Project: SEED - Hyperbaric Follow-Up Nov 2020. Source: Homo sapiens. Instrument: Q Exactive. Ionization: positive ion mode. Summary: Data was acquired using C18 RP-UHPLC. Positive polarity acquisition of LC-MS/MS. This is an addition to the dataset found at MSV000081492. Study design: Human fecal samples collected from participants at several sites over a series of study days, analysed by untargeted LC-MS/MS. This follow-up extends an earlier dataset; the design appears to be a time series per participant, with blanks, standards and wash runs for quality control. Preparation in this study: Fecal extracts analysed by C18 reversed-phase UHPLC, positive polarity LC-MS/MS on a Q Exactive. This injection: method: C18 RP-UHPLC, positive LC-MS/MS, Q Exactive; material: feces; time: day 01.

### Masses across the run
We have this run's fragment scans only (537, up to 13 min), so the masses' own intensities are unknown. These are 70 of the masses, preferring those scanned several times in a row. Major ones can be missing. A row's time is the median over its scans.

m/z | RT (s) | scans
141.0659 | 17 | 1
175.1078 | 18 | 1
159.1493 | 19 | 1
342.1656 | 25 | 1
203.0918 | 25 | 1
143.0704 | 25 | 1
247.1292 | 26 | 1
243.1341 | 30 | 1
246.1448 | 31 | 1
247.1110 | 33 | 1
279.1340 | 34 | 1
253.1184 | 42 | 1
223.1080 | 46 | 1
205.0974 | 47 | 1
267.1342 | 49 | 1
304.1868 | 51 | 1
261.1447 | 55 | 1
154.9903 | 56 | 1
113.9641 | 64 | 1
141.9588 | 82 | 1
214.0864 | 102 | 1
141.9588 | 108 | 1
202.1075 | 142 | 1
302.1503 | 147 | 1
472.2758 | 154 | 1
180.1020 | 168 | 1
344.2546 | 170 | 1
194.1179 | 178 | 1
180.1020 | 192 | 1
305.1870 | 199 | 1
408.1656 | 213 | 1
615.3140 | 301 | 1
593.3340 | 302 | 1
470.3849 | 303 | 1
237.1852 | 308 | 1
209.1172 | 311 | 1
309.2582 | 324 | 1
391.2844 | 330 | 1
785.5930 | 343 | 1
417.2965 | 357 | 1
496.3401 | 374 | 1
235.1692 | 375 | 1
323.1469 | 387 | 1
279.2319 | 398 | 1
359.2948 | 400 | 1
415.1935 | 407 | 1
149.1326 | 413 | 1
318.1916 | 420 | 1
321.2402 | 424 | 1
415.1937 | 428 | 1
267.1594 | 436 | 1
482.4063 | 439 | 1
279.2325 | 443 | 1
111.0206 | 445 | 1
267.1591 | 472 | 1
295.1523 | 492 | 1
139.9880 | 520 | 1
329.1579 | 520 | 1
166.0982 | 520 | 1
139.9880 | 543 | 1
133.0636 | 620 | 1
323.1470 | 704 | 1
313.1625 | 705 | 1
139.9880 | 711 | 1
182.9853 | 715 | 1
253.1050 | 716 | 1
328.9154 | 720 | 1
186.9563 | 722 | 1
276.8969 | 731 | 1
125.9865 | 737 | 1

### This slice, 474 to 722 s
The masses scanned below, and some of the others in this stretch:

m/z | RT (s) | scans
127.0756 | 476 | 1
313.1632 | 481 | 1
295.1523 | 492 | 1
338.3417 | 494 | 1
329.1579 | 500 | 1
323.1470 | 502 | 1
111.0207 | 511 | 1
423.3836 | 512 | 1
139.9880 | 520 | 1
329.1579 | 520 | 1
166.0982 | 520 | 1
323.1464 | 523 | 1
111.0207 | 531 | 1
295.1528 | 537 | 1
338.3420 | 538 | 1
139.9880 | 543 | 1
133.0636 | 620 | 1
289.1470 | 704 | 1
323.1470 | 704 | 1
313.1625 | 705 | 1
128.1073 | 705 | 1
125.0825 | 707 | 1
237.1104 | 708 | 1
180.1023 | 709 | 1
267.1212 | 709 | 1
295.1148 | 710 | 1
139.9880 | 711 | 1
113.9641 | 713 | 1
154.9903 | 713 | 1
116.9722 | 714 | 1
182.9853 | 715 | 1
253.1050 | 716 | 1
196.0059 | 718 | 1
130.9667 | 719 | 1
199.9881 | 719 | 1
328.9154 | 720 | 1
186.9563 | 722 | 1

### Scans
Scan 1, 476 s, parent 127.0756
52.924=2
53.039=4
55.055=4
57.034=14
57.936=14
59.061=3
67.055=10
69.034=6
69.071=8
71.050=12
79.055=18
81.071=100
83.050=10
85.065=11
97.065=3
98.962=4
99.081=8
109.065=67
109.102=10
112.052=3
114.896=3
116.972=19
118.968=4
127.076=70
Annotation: Ion C7H11O2+, likely [M+H]+ of C7H10O2; structure open.
Peak assignments:
127.076 precursor
109.065 C7H9O+ (loss of H2O)
99.081 C6H11O+ (loss of CO)
85.065 C5H9O+ (loss of C2H2O)
83.050 C5H7O+ (loss of C2H4O)
81.071 C6H9+ (loss of CH2O2)
79.055 C6H7+ (loss of CH4O2)
71.050 C4H7O+ (loss of C3H4O)
69.071 C5H9+ (loss of C2H2O2)
69.034 C4H5O+ (loss of C3H6O)
67.055 C5H7+ (loss of C2H4O2)
57.034 C3H5O+ (loss of C4H6O)

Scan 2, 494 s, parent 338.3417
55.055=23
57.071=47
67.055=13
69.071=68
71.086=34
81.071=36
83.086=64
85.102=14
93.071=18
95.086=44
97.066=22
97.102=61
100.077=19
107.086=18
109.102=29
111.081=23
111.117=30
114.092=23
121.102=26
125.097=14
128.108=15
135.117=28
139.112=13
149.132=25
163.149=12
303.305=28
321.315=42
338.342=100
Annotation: Likely the lipid FA 22:1 amide (C22H43NO, [M+H]+).
Peak assignments:
338.342 precursor
303.305 C22H39+ (loss of H2O + NH3)
163.149 C12H19+
149.132 C11H17+
139.112 C9H15O+ (loss of C13H29N)
135.117 C10H15+
128.108 C7H14NO+
125.097 C8H13O+
121.102 C9H13+
114.092 C6H12NO+
111.117 C8H15+
111.081 C7H11O+
109.102 C8H13+
107.086 C8H11+
100.077 C5H10NO+
97.102 C7H13+
97.066 C6H9O+
95.086 C7H11+
93.071 C7H9+
85.102 C6H13+
83.086 C6H11+
81.071 C6H9+
71.086 C5H11+
69.071 C5H9+
67.055 C5H7+
57.071 C4H9+
55.055 C4H7+

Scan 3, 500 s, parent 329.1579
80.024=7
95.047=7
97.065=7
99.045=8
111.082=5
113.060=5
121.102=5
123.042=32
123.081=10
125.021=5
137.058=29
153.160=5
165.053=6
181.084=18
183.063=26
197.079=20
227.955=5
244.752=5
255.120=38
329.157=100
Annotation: Ion C14H26NaO7+, likely [M+Na]+ of C14H26O7; structure open.
Peak assignments:
329.157 precursor
255.120 C11H20NaO5+ (loss of C3H6O2)
197.079 C8H14NaO4+ (loss of C6H12O3)
183.063 C7H12NaO4+ (loss of C7H14O3)
181.084 C8H14NaO3+ (loss of C6H12O4)
165.053 C7H10NaO3+ (loss of C7H16O4)
137.058 C6H10NaO2+ (loss of C8H16O5)
125.021 C4H6NaO3+
123.081 C8H11O+
123.042 C5H8NaO2+
121.102 C9H13+
113.060 C6H9O2+
111.082 C7H11O+
99.045 C5H7O2+
97.065 C6H9O+
95.047 C4H8NaO+

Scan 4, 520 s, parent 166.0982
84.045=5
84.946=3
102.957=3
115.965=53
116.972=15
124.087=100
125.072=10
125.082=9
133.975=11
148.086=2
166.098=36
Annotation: Neutral losses: C2H2O to 124.087. Fragments with one fitting formula: 124.087 C6H10N3+, 84.045 C4H6NO+. No confident formula. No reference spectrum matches.

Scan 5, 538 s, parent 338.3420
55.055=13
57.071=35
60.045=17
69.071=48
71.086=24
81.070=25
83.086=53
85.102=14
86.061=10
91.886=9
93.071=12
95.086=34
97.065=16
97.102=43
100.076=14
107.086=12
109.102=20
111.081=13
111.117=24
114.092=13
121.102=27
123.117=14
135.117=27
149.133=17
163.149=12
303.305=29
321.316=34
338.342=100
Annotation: Likely the lipid FA 22:1 amide (C22H43NO, [M+H]+).
Peak assignments:
338.342 precursor
321.316 C22H41O+ (loss of NH3)
303.305 C22H39+ (loss of H2O + NH3)
163.149 C12H19+
149.133 C11H17+
135.117 C10H15+
123.117 C9H15+
121.102 C9H13+
114.092 C6H12NO+
111.117 C8H15+
111.081 C7H11O+
109.102 C8H13+
107.086 C8H11+
100.076 C5H10NO+
97.102 C7H13+
97.065 C6H9O+
95.086 C7H11+
93.071 C7H9+
86.061 C4H8NO+
85.102 C6H13+
83.086 C6H11+
81.070 C6H9+
71.086 C5H11+
69.071 C5H9+
60.045 C2H6NO+
57.071 C4H9+
55.055 C4H7+

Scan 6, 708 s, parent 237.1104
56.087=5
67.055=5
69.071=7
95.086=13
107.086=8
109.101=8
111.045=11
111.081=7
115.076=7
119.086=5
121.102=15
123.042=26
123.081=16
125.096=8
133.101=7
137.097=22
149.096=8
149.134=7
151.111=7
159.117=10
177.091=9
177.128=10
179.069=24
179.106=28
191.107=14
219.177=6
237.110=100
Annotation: Ion C11H18NaO4+, likely [M+Na]+ of C11H18O4; structure open.
Peak assignments:
237.110 precursor
179.106 C11H15O2+
179.069 C8H12NaO3+ (loss of C3H6O)
177.091 C11H13O2+
151.111 C8H16NaO+ (loss of C3H2O3)
149.096 C10H13O+
137.097 C9H13O+ (loss of C2H5NaO3)
133.101 C10H13+
125.096 C8H13O+ (loss of C3H5NaO3)
123.081 C8H11O+ (loss of C3H7NaO3)
123.042 C5H8NaO2+ (loss of C6H10O2)
121.102 C9H13+ (loss of C2H5NaO4)
119.086 C9H11+
115.076 C6H11O2+ (loss of C5H7NaO2)
111.081 C7H11O+ (loss of C4H7NaO3)
111.045 C6H7O2+ (loss of C5H11NaO2)
109.101 C8H13+ (loss of C3H5NaO4)
107.086 C8H11+ (loss of C3H7NaO4)
95.086 C7H11+ (loss of C4H7NaO4)
69.071 C5H9+ (loss of C6H9NaO4)
67.055 C5H7+ (loss of C6H11NaO4)

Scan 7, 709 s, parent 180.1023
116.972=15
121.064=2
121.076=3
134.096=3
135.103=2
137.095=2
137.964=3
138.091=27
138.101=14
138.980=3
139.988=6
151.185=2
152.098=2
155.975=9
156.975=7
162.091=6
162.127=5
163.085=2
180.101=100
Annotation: Ion formula probably C10H14NO2+. The call may need more than this one scan.

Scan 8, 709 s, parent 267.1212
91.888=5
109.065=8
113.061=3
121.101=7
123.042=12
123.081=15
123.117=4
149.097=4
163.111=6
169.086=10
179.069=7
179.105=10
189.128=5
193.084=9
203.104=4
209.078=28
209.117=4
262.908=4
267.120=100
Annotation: Ion C12H20NaO5+, likely [M+Na]+ of C12H20O5; structure open.
Peak assignments:
267.120 precursor
209.117 C12H17O3+
209.078 C9H14NaO4+ (loss of C3H6O)
203.104 C11H16NaO2+ (loss of CH2O2 + H2O)
193.084 C9H14NaO3+ (loss of C3H6O2)
179.105 C9H16NaO2+ (loss of C3H4O3)
179.069 C8H12NaO3+ (loss of C4H8O2)
169.086 C9H13O3+ (loss of C3H7NaO2)
149.097 C10H13O+
123.117 C9H15+ (loss of C3H5NaO5)
123.081 C8H11O+ (loss of C4H9NaO4)
123.042 C5H8NaO2+ (loss of C7H12O3)
121.101 C9H13+ (loss of C3H7NaO5)
113.061 C6H9O2+ (loss of C6H11NaO3)
109.065 C7H9O+ (loss of C5H11NaO4)

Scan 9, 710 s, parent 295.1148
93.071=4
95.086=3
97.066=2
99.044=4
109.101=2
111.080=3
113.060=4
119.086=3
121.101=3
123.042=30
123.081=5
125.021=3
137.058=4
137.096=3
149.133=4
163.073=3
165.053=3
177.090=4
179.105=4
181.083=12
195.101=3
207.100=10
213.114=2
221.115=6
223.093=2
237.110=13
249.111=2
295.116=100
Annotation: Ion formula probably C13H20NaO6+.
Peak assignments:
295.116 precursor
249.111 C12H18NaO4+ (loss of CH2O2)
237.110 C11H18NaO4+ (loss of C2H2O2)
221.115 C11H18NaO3+ (loss of C2H2O3)
207.100 C10H16NaO3+ (loss of C3H4O3)
195.101 C9H16NaO3+ (loss of C4H4O3)
181.083 C8H14NaO3+ (loss of C5H6O3)
179.105 C9H16NaO2+ (loss of C4H4O4)
177.090 C9H14NaO2+ (loss of C4H6O4)
165.053 C7H10NaO3+ (loss of C6H10O3)
163.073 C8H12NaO2+ (loss of C5H8O4)
149.133 C11H17+ (loss of C2H3NaO6)
137.096 C9H13O+ (loss of C4H7NaO5)
137.058 C6H10NaO2+ (loss of C7H10O4)
125.021 C4H6NaO3+ (loss of C9H14O3)
123.081 C8H11O+ (loss of C5H9NaO5)
123.042 C5H8NaO2+ (loss of C8H12O4)
121.101 C9H13+ (loss of C4H7NaO6)
119.086 C9H11+ (loss of C4H9NaO6)
113.060 C6H9O2+ (loss of C7H11NaO4)
111.080 C7H11O+ (loss of C6H9NaO5)
109.101 C8H13+ (loss of C5H7NaO6)
99.044 C5H7O2+ (loss of C8H13NaO4)
97.066 C6H9O+ (loss of C7H11NaO5)
95.086 C7H11+
93.071 C7H9+

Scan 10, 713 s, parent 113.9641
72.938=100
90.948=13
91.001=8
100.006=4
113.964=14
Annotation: Likely inorganic or metal-containing ion.

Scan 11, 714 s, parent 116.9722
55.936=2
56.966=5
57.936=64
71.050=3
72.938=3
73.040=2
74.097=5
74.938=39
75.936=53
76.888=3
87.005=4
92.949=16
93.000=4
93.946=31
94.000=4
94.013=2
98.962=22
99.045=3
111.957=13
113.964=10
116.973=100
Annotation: Likely inorganic or metal-containing ion.

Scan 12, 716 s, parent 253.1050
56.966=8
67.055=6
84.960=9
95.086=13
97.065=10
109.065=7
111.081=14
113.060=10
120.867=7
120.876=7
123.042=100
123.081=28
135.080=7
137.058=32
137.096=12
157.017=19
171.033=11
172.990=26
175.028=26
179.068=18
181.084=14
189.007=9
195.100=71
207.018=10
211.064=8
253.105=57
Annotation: Ion C11H18NaO5+, likely [M+Na]+ of C11H18O5; structure open. A better scan would help confirm this.
Peak assignments:
253.105 precursor
195.100 C9H16NaO3+ (loss of C2H2O2)
181.084 C8H14NaO3+ (loss of C3H4O2)
179.068 C8H12NaO3+ (loss of C3H6O2)
137.096 C9H13O+ (loss of C2H5NaO4)
137.058 C6H10NaO2+ (loss of C5H8O3)
135.080 C9H11O+
123.081 C8H11O+ (loss of C3H7NaO4)
123.042 C5H8NaO2+ (loss of C6H10O3)
113.060 C6H9O2+ (loss of C5H9NaO3)
111.081 C7H11O+ (loss of C4H7NaO4)
109.065 C7H9O+ (loss of C4H9NaO4)
97.065 C6H9O+ (loss of C5H9NaO4)
95.086 C7H11+ (loss of C4H7NaO5)
67.055 C5H7+ (loss of C6H11NaO5)

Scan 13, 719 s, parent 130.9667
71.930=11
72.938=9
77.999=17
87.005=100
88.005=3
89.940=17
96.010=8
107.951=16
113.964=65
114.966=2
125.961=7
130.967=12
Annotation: Reads as iron adduct ion (FeC2H5NO2+). A better scan would help confirm this.

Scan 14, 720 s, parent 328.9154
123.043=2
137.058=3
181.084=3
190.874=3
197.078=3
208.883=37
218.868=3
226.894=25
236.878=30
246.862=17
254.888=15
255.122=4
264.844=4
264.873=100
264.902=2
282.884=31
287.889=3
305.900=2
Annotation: Likely inorganic or metal-containing ion.

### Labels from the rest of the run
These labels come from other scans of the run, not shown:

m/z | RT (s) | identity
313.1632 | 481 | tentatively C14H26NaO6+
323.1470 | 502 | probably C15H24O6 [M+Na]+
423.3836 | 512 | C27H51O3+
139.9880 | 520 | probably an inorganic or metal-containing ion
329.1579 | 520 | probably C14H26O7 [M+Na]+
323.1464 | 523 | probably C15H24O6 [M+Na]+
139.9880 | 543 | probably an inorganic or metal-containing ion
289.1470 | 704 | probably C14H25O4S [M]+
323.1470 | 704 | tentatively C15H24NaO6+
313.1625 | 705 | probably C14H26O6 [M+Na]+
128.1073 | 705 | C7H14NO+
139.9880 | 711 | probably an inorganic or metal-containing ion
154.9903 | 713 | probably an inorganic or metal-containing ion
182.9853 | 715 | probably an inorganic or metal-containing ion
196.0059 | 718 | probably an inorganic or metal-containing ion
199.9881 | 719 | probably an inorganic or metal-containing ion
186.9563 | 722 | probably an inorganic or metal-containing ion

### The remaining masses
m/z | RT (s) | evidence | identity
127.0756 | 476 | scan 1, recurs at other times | probably C7H10O2 [M+H]+ (perhaps background, or a peak's tail)
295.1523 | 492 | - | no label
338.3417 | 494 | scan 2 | likely FA 22:1 amide, C22H43NO [M+H]+, usually a lab contaminant
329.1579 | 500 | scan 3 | probably C14H26O7 [M+Na]+
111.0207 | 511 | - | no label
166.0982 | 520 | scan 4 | no label
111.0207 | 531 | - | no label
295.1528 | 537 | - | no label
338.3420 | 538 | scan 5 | likely FA 22:1 amide, C22H43NO [M+H]+, usually a lab contaminant
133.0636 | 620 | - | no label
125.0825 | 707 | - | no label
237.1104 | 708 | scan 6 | probably C11H18O4 [M+Na]+
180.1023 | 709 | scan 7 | tentatively C10H14NO2+
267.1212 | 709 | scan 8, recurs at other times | probably C12H20O5 [M+Na]+ (perhaps background, or a peak's tail)
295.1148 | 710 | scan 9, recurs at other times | tentatively C13H20NaO6+ (perhaps background, or a peak's tail)
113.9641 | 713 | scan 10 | probably an inorganic or metal-containing ion
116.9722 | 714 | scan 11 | probably an inorganic or metal-containing ion
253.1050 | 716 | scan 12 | probably C11H18O5 [M+Na]+
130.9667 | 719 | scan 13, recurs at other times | probably an iron adduct ion (perhaps background, or a peak's tail)
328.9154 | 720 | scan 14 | probably an inorganic or metal-containing ion